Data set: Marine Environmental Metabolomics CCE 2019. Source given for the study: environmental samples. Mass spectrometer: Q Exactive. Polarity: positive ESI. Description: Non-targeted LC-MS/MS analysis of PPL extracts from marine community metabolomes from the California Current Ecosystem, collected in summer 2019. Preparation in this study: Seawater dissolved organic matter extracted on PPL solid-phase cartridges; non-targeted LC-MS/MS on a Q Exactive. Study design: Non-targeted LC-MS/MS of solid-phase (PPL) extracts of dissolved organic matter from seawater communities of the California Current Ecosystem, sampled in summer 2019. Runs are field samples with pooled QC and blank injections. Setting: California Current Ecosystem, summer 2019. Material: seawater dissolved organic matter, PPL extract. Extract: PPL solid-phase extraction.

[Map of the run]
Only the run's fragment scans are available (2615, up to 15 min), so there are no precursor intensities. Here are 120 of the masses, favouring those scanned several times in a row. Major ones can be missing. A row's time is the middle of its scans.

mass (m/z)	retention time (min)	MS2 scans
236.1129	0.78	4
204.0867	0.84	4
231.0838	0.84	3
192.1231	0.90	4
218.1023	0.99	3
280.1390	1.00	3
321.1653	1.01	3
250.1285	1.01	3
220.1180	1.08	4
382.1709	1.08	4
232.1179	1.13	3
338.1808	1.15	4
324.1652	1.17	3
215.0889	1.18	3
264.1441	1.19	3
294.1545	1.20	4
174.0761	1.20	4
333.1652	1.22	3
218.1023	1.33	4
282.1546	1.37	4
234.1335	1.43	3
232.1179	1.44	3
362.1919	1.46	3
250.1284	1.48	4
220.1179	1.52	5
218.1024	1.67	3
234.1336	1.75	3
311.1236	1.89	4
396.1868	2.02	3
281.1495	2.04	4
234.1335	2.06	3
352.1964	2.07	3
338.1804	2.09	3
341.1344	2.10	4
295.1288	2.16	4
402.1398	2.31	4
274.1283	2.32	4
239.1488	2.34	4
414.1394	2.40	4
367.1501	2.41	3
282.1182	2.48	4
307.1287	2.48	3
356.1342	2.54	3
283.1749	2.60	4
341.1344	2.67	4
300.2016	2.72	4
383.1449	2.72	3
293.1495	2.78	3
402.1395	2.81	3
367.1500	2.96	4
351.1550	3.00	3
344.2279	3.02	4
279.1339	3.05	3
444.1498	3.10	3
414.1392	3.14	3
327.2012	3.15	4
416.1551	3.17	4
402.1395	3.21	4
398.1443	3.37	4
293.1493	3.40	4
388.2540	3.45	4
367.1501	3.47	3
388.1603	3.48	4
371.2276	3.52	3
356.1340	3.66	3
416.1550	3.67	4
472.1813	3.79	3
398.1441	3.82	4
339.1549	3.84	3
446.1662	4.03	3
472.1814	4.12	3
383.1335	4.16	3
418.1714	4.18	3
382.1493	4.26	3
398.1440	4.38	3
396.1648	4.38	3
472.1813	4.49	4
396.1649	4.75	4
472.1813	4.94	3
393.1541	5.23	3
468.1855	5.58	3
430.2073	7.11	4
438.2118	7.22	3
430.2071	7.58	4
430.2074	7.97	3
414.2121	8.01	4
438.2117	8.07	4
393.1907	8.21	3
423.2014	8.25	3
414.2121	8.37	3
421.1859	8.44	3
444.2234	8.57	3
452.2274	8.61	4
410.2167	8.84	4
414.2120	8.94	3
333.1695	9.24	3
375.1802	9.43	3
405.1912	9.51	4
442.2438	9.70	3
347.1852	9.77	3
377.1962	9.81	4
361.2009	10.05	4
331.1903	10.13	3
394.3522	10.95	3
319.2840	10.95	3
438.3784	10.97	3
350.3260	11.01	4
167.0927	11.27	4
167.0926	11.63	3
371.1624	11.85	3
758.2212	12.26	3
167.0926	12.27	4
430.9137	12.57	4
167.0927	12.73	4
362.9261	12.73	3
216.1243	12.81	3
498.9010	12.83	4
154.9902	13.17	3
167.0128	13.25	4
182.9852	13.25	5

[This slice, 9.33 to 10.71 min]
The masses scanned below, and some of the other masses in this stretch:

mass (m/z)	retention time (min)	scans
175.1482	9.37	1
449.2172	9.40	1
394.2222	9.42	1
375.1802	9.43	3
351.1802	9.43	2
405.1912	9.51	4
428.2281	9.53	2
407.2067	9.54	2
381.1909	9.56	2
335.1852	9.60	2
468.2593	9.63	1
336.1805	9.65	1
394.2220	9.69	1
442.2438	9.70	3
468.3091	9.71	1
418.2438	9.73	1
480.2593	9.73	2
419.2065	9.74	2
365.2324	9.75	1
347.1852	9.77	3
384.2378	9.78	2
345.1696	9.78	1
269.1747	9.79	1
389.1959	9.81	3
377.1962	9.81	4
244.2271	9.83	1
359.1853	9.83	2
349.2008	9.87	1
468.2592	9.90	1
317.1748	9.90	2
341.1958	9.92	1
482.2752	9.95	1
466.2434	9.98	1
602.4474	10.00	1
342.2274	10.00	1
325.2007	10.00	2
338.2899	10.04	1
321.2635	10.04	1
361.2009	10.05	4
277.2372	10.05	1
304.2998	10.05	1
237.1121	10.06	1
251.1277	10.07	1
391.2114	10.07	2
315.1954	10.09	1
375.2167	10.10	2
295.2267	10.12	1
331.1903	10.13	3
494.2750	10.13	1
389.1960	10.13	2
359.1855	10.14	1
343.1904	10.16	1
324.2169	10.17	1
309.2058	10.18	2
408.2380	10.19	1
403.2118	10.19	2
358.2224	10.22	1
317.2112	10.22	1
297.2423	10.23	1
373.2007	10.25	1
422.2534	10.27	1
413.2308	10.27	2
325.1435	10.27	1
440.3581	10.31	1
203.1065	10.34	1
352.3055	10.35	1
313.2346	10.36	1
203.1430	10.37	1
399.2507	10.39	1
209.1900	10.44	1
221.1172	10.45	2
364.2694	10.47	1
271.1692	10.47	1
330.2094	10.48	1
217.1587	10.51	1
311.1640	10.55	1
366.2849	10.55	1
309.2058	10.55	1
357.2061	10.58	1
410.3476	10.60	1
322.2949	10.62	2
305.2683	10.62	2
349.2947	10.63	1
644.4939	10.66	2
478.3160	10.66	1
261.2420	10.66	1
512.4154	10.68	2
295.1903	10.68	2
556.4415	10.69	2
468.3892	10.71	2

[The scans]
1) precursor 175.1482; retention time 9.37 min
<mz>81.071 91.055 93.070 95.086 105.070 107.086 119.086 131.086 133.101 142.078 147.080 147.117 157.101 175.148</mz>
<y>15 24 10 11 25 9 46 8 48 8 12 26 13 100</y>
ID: Composition C13H19+; not identified further. May be an in-source fragment.
Peak formulas, by exact mass: 81.071 C6H9+ (loss of C7H10); 91.055 C7H7+ (loss of C6H12); 93.070 C7H9+ (loss of C6H10); 95.086 C7H11+ (loss of C6H8); 105.070 C8H9+ (loss of C5H10); 107.086 C8H11+ (loss of C5H8); 119.086 C9H11+ (loss of C4H8); 131.086 C10H11+ (loss of C3H8); 133.101 C10H13+ (loss of C3H6); 147.117 C11H15+ (loss of C2H4); 175.148 C13H19+ precursor

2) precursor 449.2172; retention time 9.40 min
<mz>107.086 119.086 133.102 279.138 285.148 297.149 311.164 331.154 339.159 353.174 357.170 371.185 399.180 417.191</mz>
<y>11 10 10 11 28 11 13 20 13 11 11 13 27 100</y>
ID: Ion C24H33O8+, likely [M+H]+ of C24H32O8; structure open.
Peak formulas, by exact mass: 107.086 C8H11+; 119.086 C9H11+; 133.102 C10H13+; 297.149 C19H21O3+ (loss of C5H12O5); 331.154 C19H23O5+ (loss of C5H10O3); 339.159 C21H23O4+; 357.170 C21H25O5+ (loss of C3H8O3); 399.180 C23H27O6+; 417.191 C23H29O7+ (loss of CH4O)

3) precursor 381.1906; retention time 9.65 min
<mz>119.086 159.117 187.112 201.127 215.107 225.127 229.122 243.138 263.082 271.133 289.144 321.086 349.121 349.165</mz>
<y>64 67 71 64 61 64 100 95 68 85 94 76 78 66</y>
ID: Ion C20H29O7+, likely [M+H]+ of C20H28O7; structure open.
Peak formulas, by exact mass: 119.086 C9H11+; 159.117 C12H15+; 187.112 C13H15O+ (loss of C7H14O6); 201.127 C14H17O+ (loss of C6H12O6); 215.107 C14H15O2+ (loss of C6H14O5); 229.122 C15H17O2+ (loss of C5H12O5); 243.138 C16H19O2+ (loss of C4H10O5); 271.133 C17H19O3+; 289.144 C17H21O4+ (loss of C3H8O3); 349.165 C19H25O6+ (loss of CH4O)

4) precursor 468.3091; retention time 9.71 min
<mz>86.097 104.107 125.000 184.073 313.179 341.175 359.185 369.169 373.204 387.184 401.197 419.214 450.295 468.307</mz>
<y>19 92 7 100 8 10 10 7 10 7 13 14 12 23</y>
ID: Level 3: LPC 14:0 | C22H46NO7P | [M+H]+.
Peak formulas, by exact mass: 86.097 C5H12N+; 104.107 C5H14NO+; 125.000 C2H6O4P+; 184.073 C5H15NO4P+; 313.179 C13H30O6P+ (loss of C9H17NO); 468.307 C22H47NO7P+ precursor

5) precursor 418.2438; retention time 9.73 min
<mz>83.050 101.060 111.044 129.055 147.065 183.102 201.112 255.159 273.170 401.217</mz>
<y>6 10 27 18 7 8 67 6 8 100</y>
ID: Composition C20H36NO8+; not identified further.
Peak formulas, by exact mass: 83.050 C5H7O+; 101.060 C5H9O2+; 111.044 C6H7O2+; 129.055 C6H9O3+; 147.065 C6H11O4+; 183.102 C10H15O3+; 201.112 C10H17O4+; 255.159 C14H23O4+ (loss of C6H13NO4); 273.170 C14H25O5+ (loss of C6H11NO3); 401.217 C20H33O8+ (loss of NH3)

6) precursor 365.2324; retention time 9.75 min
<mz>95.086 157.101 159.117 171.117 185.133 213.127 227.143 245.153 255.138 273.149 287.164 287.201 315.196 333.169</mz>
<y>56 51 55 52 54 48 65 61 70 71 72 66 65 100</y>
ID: Ion C21H33O5+, likely [M+H]+ of C21H32O5; structure open.
Peak formulas, by exact mass: 95.086 C7H11+; 157.101 C12H13+; 159.117 C12H15+; 171.117 C13H15+ (loss of C8H18O5); 185.133 C14H17+ (loss of C7H16O5); 287.164 C18H23O3+; 287.201 C19H27O2+ (loss of C2H6O3); 315.196 C20H27O3+

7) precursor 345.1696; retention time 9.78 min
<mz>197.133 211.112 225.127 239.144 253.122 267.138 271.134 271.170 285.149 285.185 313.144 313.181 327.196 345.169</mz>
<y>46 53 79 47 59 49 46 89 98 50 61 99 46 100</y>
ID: Composition C20H25O5+; not identified further.
Peak formulas, by exact mass: 197.133 C15H17+ (loss of C5H8O5); 211.112 C15H15O+ (loss of C5H10O4); 225.127 C16H17O+ (loss of C4H8O4); 239.144 C17H19O+ (loss of C3H6O4); 253.122 C17H17O2+ (loss of C3H8O3); 267.138 C18H19O2+ (loss of C2H6O3); 271.134 C17H19O3+ (loss of C3H6O2); 271.170 C18H23O2+ (loss of C2H2O3); 285.149 C18H21O3+ (loss of C2H4O2); 313.144 C19H21O4+ (loss of CH4O); 345.169 C20H25O5+ precursor

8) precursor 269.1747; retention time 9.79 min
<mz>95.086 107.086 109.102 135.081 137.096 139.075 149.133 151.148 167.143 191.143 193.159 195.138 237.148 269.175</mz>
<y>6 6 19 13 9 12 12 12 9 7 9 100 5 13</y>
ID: Ion C15H25O4+, likely [M+H]+ of C15H24O4; structure open.
Peak formulas, by exact mass: 95.086 C7H11+ (loss of C8H14O4); 107.086 C8H11+ (loss of C7H14O4); 109.102 C8H13+ (loss of C7H12O4); 135.081 C9H11O+ (loss of C6H14O3); 137.096 C9H13O+ (loss of C6H12O3); 139.075 C8H11O2+ (loss of C7H14O2); 149.133 C11H17+ (loss of C4H8O4); 151.148 C11H19+ (loss of C4H6O4); 167.143 C11H19O+ (loss of C4H6O3); 191.143 C13H19O+ (loss of C2H6O3); 193.159 C13H21O+ (loss of C2H4O3); 195.138 C12H19O2+ (loss of C3H6O2); 269.175 C15H25O4+ precursor

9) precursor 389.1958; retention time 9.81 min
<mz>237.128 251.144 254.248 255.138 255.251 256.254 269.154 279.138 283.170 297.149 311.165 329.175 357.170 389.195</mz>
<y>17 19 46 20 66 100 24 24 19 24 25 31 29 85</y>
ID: Composition C22H29O6+; not identified further.
Peak formulas, by exact mass: 237.128 C17H17O+ (loss of C5H12O5); 251.144 C18H19O+ (loss of C4H10O5); 255.138 C17H19O2+ (loss of C5H10O4); 269.154 C18H21O2+ (loss of C4H8O4); 279.138 C19H19O2+; 283.170 C19H23O2+ (loss of C3H6O4); 297.149 C19H21O3+ (loss of C3H8O3); 311.165 C20H23O3+ (loss of C2H6O3); 329.175 C20H25O4+ (loss of C2H4O2); 357.170 C21H25O5+ (loss of CH4O); 389.195 C22H29O6+ precursor

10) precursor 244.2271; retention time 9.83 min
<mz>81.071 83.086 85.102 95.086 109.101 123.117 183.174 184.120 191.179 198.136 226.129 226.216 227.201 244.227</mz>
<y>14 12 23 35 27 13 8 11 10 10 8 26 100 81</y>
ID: Composition C14H30NO2+; not identified further. Class: Organonitrogen compounds.
Peak formulas, by exact mass: 81.071 C6H9+; 83.086 C6H11+ (loss of C8H19NO2); 85.102 C6H13+ (loss of C8H17NO2); 95.086 C7H11+; 109.101 C8H13+; 123.117 C9H15+; 191.179 C14H23+ (loss of 2 H2O + NH3); 227.201 C14H27O2+ (loss of NH3); 244.227 C14H30NO2+ precursor

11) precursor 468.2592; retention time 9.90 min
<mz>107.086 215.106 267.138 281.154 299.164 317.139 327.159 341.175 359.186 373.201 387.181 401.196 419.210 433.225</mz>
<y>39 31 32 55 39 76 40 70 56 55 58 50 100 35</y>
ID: Ion C24H38NO8+, likely [M+NH4]+ of C24H34O8; structure open.
Peak formulas, by exact mass: 107.086 C8H11+; 341.175 C21H25O4+; 359.186 C21H27O5+; 373.201 C22H29O5+; 387.181 C22H27O6+; 401.196 C23H29O6+

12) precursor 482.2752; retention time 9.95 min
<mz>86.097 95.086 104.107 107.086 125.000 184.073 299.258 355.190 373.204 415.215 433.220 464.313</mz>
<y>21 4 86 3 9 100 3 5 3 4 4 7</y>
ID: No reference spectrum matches. No confident formula. By mass alone: 104.107 C5H14NO+, 86.097 C5H12N+. Often a marker: 104.107 (choline); isomers are possible.

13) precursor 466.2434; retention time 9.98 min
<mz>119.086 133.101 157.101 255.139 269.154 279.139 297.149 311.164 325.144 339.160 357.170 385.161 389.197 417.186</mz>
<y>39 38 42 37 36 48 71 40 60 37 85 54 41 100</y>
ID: Composition C24H36NO8+; not identified further.
Peak formulas, by exact mass: 119.086 C9H11+; 133.101 C10H13+; 157.101 C12H13+; 255.139 C17H19O2+; 269.154 C18H21O2+ (loss of C6H15NO6); 339.160 C21H23O4+; 389.197 C22H29O6+ (loss of C2H7NO2)

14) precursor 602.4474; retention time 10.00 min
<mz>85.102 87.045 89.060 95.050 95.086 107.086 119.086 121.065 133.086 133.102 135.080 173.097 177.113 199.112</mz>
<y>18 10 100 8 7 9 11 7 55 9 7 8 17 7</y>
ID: Ion C29H64NO11+, likely [M+NH4]+ of C29H60O11; structure open. Class: Organooxygen compounds.
Chance of each structure for C29H60O11 [M+NH4]+: CCCCCCCCCOCCOCCOCCOCCOCCOCCOCCOCCOCCOCCO, p=0.26; something else, p=0.74
Peak formulas, by exact mass: 85.102 C6H13+; 87.045 C4H7O2+; 89.060 C4H9O2+; 95.050 C6H7O+; 95.086 C7H11+; 107.086 C8H11+; 119.086 C9H11+; 121.065 C8H9O+; 133.086 C6H13O3+; 133.102 C10H13+; 135.080 C9H11O+; 173.097 C12H13O+; 177.113 C8H17O4+; 199.112 C14H15O+

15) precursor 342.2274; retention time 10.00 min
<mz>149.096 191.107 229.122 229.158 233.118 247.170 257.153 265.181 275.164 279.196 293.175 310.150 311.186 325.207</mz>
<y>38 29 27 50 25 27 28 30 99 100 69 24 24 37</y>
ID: Ion C18H32NO5+, likely [M+NH4]+ of C18H28O5; structure open.
Peak formulas, by exact mass: 149.096 C10H13O+ (loss of C8H19NO4); 229.122 C15H17O2+; 229.158 C16H21O+; 247.170 C16H23O2+; 265.181 C16H25O3+ (loss of C2H7NO2); 279.196 C17H27O3+ (loss of CH5NO2); 293.175 C17H25O4+; 311.186 C17H27O5+ (loss of CH5N)

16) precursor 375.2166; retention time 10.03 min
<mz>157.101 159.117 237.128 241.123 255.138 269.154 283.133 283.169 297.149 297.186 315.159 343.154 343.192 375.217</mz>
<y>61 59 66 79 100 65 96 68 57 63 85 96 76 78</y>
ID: Composition C22H31O5+; not identified further.
Peak formulas, by exact mass: 157.101 C12H13+; 159.117 C12H15+; 241.123 C16H17O2+ (loss of C6H14O3); 255.138 C17H19O2+ (loss of C5H12O3); 269.154 C18H21O2+ (loss of C4H10O3); 297.149 C19H21O3+; 297.186 C20H25O2+ (loss of C2H6O3); 315.159 C19H23O4+ (loss of C3H8O); 343.192 C21H27O4+ (loss of CH4O); 375.217 C22H31O5+ precursor

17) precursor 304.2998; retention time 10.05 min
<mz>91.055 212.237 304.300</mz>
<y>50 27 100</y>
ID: Composition C21H38N+; not identified further.
Peak formulas, by exact mass: 91.055 C7H7+; 212.237 C14H30N+ (loss of C7H8); 304.300 C21H38N+ precursor

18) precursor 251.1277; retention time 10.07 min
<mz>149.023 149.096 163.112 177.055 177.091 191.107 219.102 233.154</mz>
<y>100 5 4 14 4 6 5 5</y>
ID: Ion C14H19O4+, likely [M+H]+ of C14H18O4; structure open.
Peak formulas, by exact mass: 149.023 C8H5O3+ (loss of C6H14O); 149.096 C10H13O+ (loss of C4H6O3); 177.055 C10H9O3+ (loss of C4H10O); 191.107 C12H15O2+ (loss of C2H4O2); 219.102 C13H15O3+ (loss of CH4O)

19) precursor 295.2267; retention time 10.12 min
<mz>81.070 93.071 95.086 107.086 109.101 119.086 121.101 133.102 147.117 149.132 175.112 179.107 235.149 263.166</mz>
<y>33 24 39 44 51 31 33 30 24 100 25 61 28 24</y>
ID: Composition C18H31O3+; not identified further.
Peak formulas, by exact mass: 81.070 C6H9+; 93.071 C7H9+; 95.086 C7H11+; 107.086 C8H11+ (loss of C10H20O3); 109.101 C8H13+ (loss of C10H18O3); 119.086 C9H11+ (loss of C9H20O3); 121.101 C9H13+ (loss of C9H18O3); 133.102 C10H13+ (loss of C8H18O3); 147.117 C11H15+ (loss of C7H16O3); 149.132 C11H17+ (loss of C7H14O3); 179.107 C11H15O2+ (loss of C7H16O)

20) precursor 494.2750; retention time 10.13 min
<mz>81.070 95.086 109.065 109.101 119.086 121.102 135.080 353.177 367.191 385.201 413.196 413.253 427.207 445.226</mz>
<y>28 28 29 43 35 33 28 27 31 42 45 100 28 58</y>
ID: Ion C26H40NO8+, likely [M+NH4]+ of C26H36O8; structure open.
Peak formulas, by exact mass: 81.070 C6H9+; 95.086 C7H11+; 109.065 C7H9O+; 109.101 C8H13+; 119.086 C9H11+; 121.102 C9H13+; 135.080 C9H11O+; 367.191 C23H27O4+; 413.196 C24H29O6+; 413.253 C22H37O7+ (loss of C4H3NO)

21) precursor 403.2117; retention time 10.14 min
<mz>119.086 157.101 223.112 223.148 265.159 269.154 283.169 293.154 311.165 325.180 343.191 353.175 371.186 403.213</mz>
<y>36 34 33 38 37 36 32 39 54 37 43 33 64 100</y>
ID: Composition C23H31O6+; not identified further.
Peak formulas, by exact mass: 119.086 C9H11+; 157.101 C12H13+; 223.112 C16H15O+ (loss of C7H16O5); 223.148 C17H19+ (loss of C6H12O6); 265.159 C19H21O+ (loss of C4H10O5); 269.154 C18H21O2+ (loss of C5H10O4); 283.169 C19H23O2+ (loss of C4H8O4); 293.154 C20H21O2+; 311.165 C20H23O3+ (loss of C3H8O3); 325.180 C21H25O3+ (loss of C2H6O3); 343.191 C21H27O4+ (loss of C2H4O2); 353.175 C22H25O4+; 371.186 C22H27O5+ (loss of CH4O); 403.213 C23H31O6+ precursor

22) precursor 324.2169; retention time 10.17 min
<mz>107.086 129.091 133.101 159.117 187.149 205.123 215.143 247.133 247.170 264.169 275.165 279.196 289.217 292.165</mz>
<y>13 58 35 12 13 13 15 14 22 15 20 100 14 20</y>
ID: Composition C18H30NO4+; not identified further.
Peak formulas, by exact mass: 107.086 C8H11+; 129.091 C7H13O2+ (loss of C11H17NO2); 133.101 C10H13+ (loss of C8H17NO4); 159.117 C12H15+ (loss of C6H15NO4); 187.149 C14H19+ (loss of C4H11NO4); 205.123 C13H17O2+ (loss of C5H13NO2); 215.143 C15H19O+; 247.133 C15H19O3+; 247.170 C16H23O2+ (loss of C2H7NO2); 275.165 C17H23O3+; 279.196 C17H27O3+ (loss of CH3NO)

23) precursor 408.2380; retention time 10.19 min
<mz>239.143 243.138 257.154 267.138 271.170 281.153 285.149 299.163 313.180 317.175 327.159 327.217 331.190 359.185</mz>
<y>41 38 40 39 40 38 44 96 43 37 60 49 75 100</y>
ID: Ion C22H34NO6+, likely [M+NH4]+ of C22H30O6; structure open.
Peak formulas, by exact mass: 243.138 C16H19O2+ (loss of C6H15NO4); 257.154 C17H21O2+ (loss of C5H13NO4); 271.170 C18H23O2+ (loss of C4H11NO4); 313.180 C20H25O3+; 317.175 C19H25O4+ (loss of C3H9NO2); 327.159 C20H23O4+; 327.217 C18H31O5+ (loss of C4H3NO); 331.190 C20H27O4+ (loss of C2H7NO2)

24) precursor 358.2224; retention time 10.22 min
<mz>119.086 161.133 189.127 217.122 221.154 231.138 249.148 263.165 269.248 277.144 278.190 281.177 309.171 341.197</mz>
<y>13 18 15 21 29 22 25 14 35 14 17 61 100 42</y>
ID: Ion C18H32NO6+, likely [M+NH4]+ of C18H28O6; structure open.
Peak formulas, by exact mass: 119.086 C9H11+; 161.133 C12H17+ (loss of C6H15NO6); 189.127 C13H17O+; 221.154 C14H21O2+ (loss of C4H11NO4); 263.165 C16H23O3+; 277.144 C16H21O4+; 281.177 C16H25O4+ (loss of C2H7NO2); 309.171 C17H25O5+; 341.197 C18H29O6+ (loss of NH3)

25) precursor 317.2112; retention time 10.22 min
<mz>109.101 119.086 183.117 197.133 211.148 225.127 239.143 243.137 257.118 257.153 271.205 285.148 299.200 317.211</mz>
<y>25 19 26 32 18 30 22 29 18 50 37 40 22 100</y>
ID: Composition C20H29O3+; not identified further.
Peak formulas, by exact mass: 109.101 C8H13+; 119.086 C9H11+ (loss of C11H18O3); 183.117 C14H15+ (loss of C6H14O3); 197.133 C15H17+ (loss of C5H12O3); 211.148 C16H19+ (loss of C4H10O3); 257.153 C17H21O2+ (loss of C3H8O); 317.211 C20H29O3+ precursor

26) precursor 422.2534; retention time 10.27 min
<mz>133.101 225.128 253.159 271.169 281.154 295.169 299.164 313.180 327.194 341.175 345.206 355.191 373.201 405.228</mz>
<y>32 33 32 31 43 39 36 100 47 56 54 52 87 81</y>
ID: Ion C23H36NO6+, likely [M+NH4]+ of C23H32O6; structure open.
Peak formulas, by exact mass: 133.101 C10H13+; 225.128 C16H17O+; 271.169 C18H23O2+ (loss of C5H13NO4); 295.169 C20H23O2+; 313.180 C20H25O3+; 345.206 C21H29O4+ (loss of C2H7NO2); 355.191 C22H27O4+; 373.201 C22H29O5+; 405.228 C23H33O6+ (loss of NH3)

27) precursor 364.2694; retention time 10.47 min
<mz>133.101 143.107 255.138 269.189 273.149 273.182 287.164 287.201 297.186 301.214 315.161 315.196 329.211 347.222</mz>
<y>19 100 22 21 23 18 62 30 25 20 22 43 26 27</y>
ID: Ion C18H38NO6+, likely [M+NH4]+ of C18H34O6; structure open. Much of the strong signal is not assigned to this ion.

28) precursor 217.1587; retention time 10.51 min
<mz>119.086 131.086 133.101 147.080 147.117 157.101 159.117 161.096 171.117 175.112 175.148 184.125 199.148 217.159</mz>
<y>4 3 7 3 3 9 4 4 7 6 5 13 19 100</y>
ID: Composition C15H21O+; not identified further.
Peak formulas, by exact mass: 119.086 C9H11+ (loss of C6H10O); 131.086 C10H11+ (loss of C5H10O); 133.101 C10H13+ (loss of C5H8O); 147.080 C10H11O+ (loss of C5H10); 147.117 C11H15+ (loss of C4H6O); 157.101 C12H13+ (loss of C3H8O); 159.117 C12H15+ (loss of C3H6O); 161.096 C11H13O+ (loss of C4H8); 171.117 C13H15+ (loss of C2H6O); 175.112 C12H15O+ (loss of C3H6); 175.148 C13H19+ (loss of C2H2O); 184.125 C14H16+•; 199.148 C15H19+ (loss of H2O); 217.159 C15H21O+ precursor

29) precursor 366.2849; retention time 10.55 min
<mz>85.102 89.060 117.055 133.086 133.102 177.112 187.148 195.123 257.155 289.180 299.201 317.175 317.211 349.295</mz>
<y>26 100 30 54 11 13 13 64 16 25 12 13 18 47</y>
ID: Ion C18H40NO6+, likely [M+NH4]+ of C18H36O6; structure open.
Peak formulas, by exact mass: 85.102 C6H13+; 89.060 C4H9O2+; 117.055 C5H9O3+; 133.086 C6H13O3+; 133.102 C10H13+; 177.112 C8H17O4+ (loss of C10H23NO2); 187.148 C14H19+; 195.123 C8H19O5+ (loss of C10H21NO)

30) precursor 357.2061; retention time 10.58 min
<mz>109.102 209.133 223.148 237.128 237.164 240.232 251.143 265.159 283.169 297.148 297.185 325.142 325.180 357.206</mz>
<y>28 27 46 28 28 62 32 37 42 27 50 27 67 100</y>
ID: Composition C22H29O4+; not identified further.
Peak formulas, by exact mass: 109.102 C8H13+; 209.133 C16H17+ (loss of C6H12O4); 223.148 C17H19+ (loss of C5H10O4); 237.128 C17H17O+ (loss of C5H12O3); 237.164 C18H21+ (loss of C4H8O4); 251.143 C18H19O+ (loss of C4H10O3); 265.159 C19H21O+ (loss of C3H8O3); 283.169 C19H23O2+ (loss of C3H6O2); 325.180 C21H25O3+ (loss of CH4O); 357.206 C22H29O4+ precursor

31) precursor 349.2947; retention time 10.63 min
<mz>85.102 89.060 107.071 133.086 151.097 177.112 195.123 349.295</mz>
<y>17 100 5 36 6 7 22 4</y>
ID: Composition C19H41O5+; not identified further. Class: Organooxygen compounds.
Peak formulas, by exact mass: 85.102 C6H13+; 107.071 C4H11O3+; 151.097 C6H15O4+ (loss of C13H26O); 195.123 C8H19O5+ (loss of C11H22); 349.295 C19H41O5+ precursor

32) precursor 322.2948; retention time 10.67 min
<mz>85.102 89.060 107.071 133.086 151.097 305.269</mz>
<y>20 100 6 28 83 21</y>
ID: Tentatively 2-[2-(2-undecoxyethoxy)ethoxy]ethanol, CCCCCCCCCCCOCCOCCOCCO or a related isomer (C17H36O4, [M+NH4]+). Class: Organooxygen compounds.
Peak formulas, by exact mass: 85.102 C6H13+; 107.071 C4H11O3+; 151.097 C6H15O4+ (loss of C11H25N); 305.269 C17H37O4+ (loss of NH3)

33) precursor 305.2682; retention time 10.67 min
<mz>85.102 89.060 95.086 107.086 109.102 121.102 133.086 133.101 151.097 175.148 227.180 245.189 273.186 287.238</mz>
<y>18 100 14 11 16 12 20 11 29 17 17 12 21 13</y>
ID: Appears at about the same time as scan 32, and together they fit one molecule, C17H36O4, as [M+NH4]+ there and [M+H]+ here. So this ion is probably C17H37O4+.
Chance of each structure for C17H36O4 [M+H]+: 2-[2-(2-undecoxyethoxy)ethoxy]ethanol, CCCCCCCCCCCOCCOCCOCCO, p=0.23; something else, p=0.77
Peak formulas, by exact mass: 85.102 C6H13+; 95.086 C7H11+; 107.086 C8H11+; 109.102 C8H13+; 121.102 C9H13+; 133.101 C10H13+; 151.097 C6H15O4+ (loss of C11H22)

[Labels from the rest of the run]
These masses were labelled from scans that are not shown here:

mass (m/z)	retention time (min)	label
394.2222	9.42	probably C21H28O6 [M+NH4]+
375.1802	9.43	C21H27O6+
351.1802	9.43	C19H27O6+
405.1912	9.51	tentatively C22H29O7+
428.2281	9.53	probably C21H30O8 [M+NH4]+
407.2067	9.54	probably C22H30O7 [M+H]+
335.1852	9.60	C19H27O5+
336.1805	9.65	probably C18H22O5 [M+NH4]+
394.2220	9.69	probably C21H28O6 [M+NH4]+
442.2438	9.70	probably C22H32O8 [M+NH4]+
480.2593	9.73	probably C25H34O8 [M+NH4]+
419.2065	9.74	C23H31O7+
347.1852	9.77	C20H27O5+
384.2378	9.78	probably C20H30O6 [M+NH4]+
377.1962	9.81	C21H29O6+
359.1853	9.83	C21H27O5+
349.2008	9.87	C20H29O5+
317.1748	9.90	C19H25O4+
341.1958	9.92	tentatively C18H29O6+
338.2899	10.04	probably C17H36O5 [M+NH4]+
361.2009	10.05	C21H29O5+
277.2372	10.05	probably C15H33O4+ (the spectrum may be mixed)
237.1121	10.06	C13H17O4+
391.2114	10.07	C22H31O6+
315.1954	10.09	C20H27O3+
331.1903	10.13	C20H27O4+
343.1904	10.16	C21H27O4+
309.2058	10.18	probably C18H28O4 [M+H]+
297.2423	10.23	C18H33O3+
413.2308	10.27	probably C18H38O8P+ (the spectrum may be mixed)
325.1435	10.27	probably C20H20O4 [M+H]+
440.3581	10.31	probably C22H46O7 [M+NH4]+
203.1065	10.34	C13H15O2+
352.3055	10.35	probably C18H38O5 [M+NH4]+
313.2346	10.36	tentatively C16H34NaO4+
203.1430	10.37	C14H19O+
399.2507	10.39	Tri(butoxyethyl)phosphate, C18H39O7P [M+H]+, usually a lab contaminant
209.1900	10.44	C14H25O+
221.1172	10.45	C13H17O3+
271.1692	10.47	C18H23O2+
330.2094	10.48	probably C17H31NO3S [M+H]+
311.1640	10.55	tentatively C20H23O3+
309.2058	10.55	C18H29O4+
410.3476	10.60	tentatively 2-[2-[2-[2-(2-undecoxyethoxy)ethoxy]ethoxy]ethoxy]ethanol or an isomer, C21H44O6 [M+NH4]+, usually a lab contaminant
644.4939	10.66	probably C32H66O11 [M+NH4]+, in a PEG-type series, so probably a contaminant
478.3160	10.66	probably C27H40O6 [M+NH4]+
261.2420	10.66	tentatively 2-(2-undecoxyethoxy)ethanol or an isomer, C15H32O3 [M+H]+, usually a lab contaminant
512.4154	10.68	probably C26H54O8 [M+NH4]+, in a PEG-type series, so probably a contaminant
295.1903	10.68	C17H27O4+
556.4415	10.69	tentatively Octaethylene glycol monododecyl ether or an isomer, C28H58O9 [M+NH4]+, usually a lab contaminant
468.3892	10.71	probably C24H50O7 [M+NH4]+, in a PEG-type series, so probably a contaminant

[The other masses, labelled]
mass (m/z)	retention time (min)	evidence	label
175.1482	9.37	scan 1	C13H19+
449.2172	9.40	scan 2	probably C24H32O8 [M+H]+
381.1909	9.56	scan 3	probably C20H28O7 [M+H]+
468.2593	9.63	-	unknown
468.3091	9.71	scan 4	LPC 14:0, C22H46NO7P [M+H]+
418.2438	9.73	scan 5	C20H36NO8+
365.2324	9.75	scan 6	probably C21H32O5 [M+H]+
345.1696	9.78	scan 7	C20H25O5+
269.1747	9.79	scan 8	probably C15H24O4 [M+H]+
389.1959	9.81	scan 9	C22H29O6+
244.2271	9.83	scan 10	C14H30NO2+
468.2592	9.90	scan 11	probably C24H34O8 [M+NH4]+
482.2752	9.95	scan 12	unknown
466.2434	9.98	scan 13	C24H36NO8+
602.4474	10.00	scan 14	probably C29H60O11 [M+NH4]+
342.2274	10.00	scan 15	probably C18H28O5 [M+NH4]+
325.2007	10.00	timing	probably [M+H]+ of the molecule that gives 342.2274 (C18H28O5)
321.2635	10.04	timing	probably [M+H]+ of the molecule that gives 338.2899 (C17H36O5)
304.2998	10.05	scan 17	C21H38N+
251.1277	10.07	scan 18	probably C14H18O4 [M+H]+
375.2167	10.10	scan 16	C22H31O5+
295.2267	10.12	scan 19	C18H31O3+
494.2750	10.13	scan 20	probably C26H36O8 [M+NH4]+
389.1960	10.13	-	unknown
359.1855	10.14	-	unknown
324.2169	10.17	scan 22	C18H30NO4+
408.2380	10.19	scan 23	probably C22H30O6 [M+NH4]+
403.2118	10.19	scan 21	C23H31O6+
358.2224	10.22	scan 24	probably C18H28O6 [M+NH4]+
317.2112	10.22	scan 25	C20H29O3+
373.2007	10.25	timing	probably [M+H-H2O]+ of the molecule that gives 408.2380 (C22H30O6)
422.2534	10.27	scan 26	probably C23H32O6 [M+NH4]+
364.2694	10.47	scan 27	probably C18H34O6 [M+NH4]+ (the spectrum may be mixed)
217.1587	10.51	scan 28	C15H21O+
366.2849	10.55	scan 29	probably C18H36O6 [M+NH4]+
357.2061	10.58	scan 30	C22H29O4+
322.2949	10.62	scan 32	tentatively 2-[2-(2-undecoxyethoxy)ethoxy]ethanol or an isomer, C17H36O4 [M+NH4]+, usually a lab contaminant
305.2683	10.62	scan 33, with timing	probably [M+H]+ of the molecule that gives 322.2949 (tentatively 2-[2-(2-undecoxyethoxy)ethoxy]ethanol or an isomer), usually a lab contaminant
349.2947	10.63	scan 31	C19H41O5+

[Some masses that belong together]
- At 10.00 min, 2 masses probably come from one molecule, C18H28O5: 342.2274 [M+NH4]+ and 325.2007 [M+H]+.
- At 10.04 min, 2 masses probably come from one molecule, C17H36O5: 338.2899 [M+NH4]+ and 321.2635 [M+H]+.
- At 10.19 min, 2 masses probably come from one molecule, C22H30O6: 408.2380 [M+NH4]+ and 373.2007 [M+H-H2O]+.
- At 10.62 min, 2 masses probably come from one molecule, tentatively 2-[2-(2-undecoxyethoxy)ethoxy]ethanol or an isomer (C17H36O4), usually a lab contaminant: 322.2949 [M+NH4]+ and 305.2683 [M+H]+.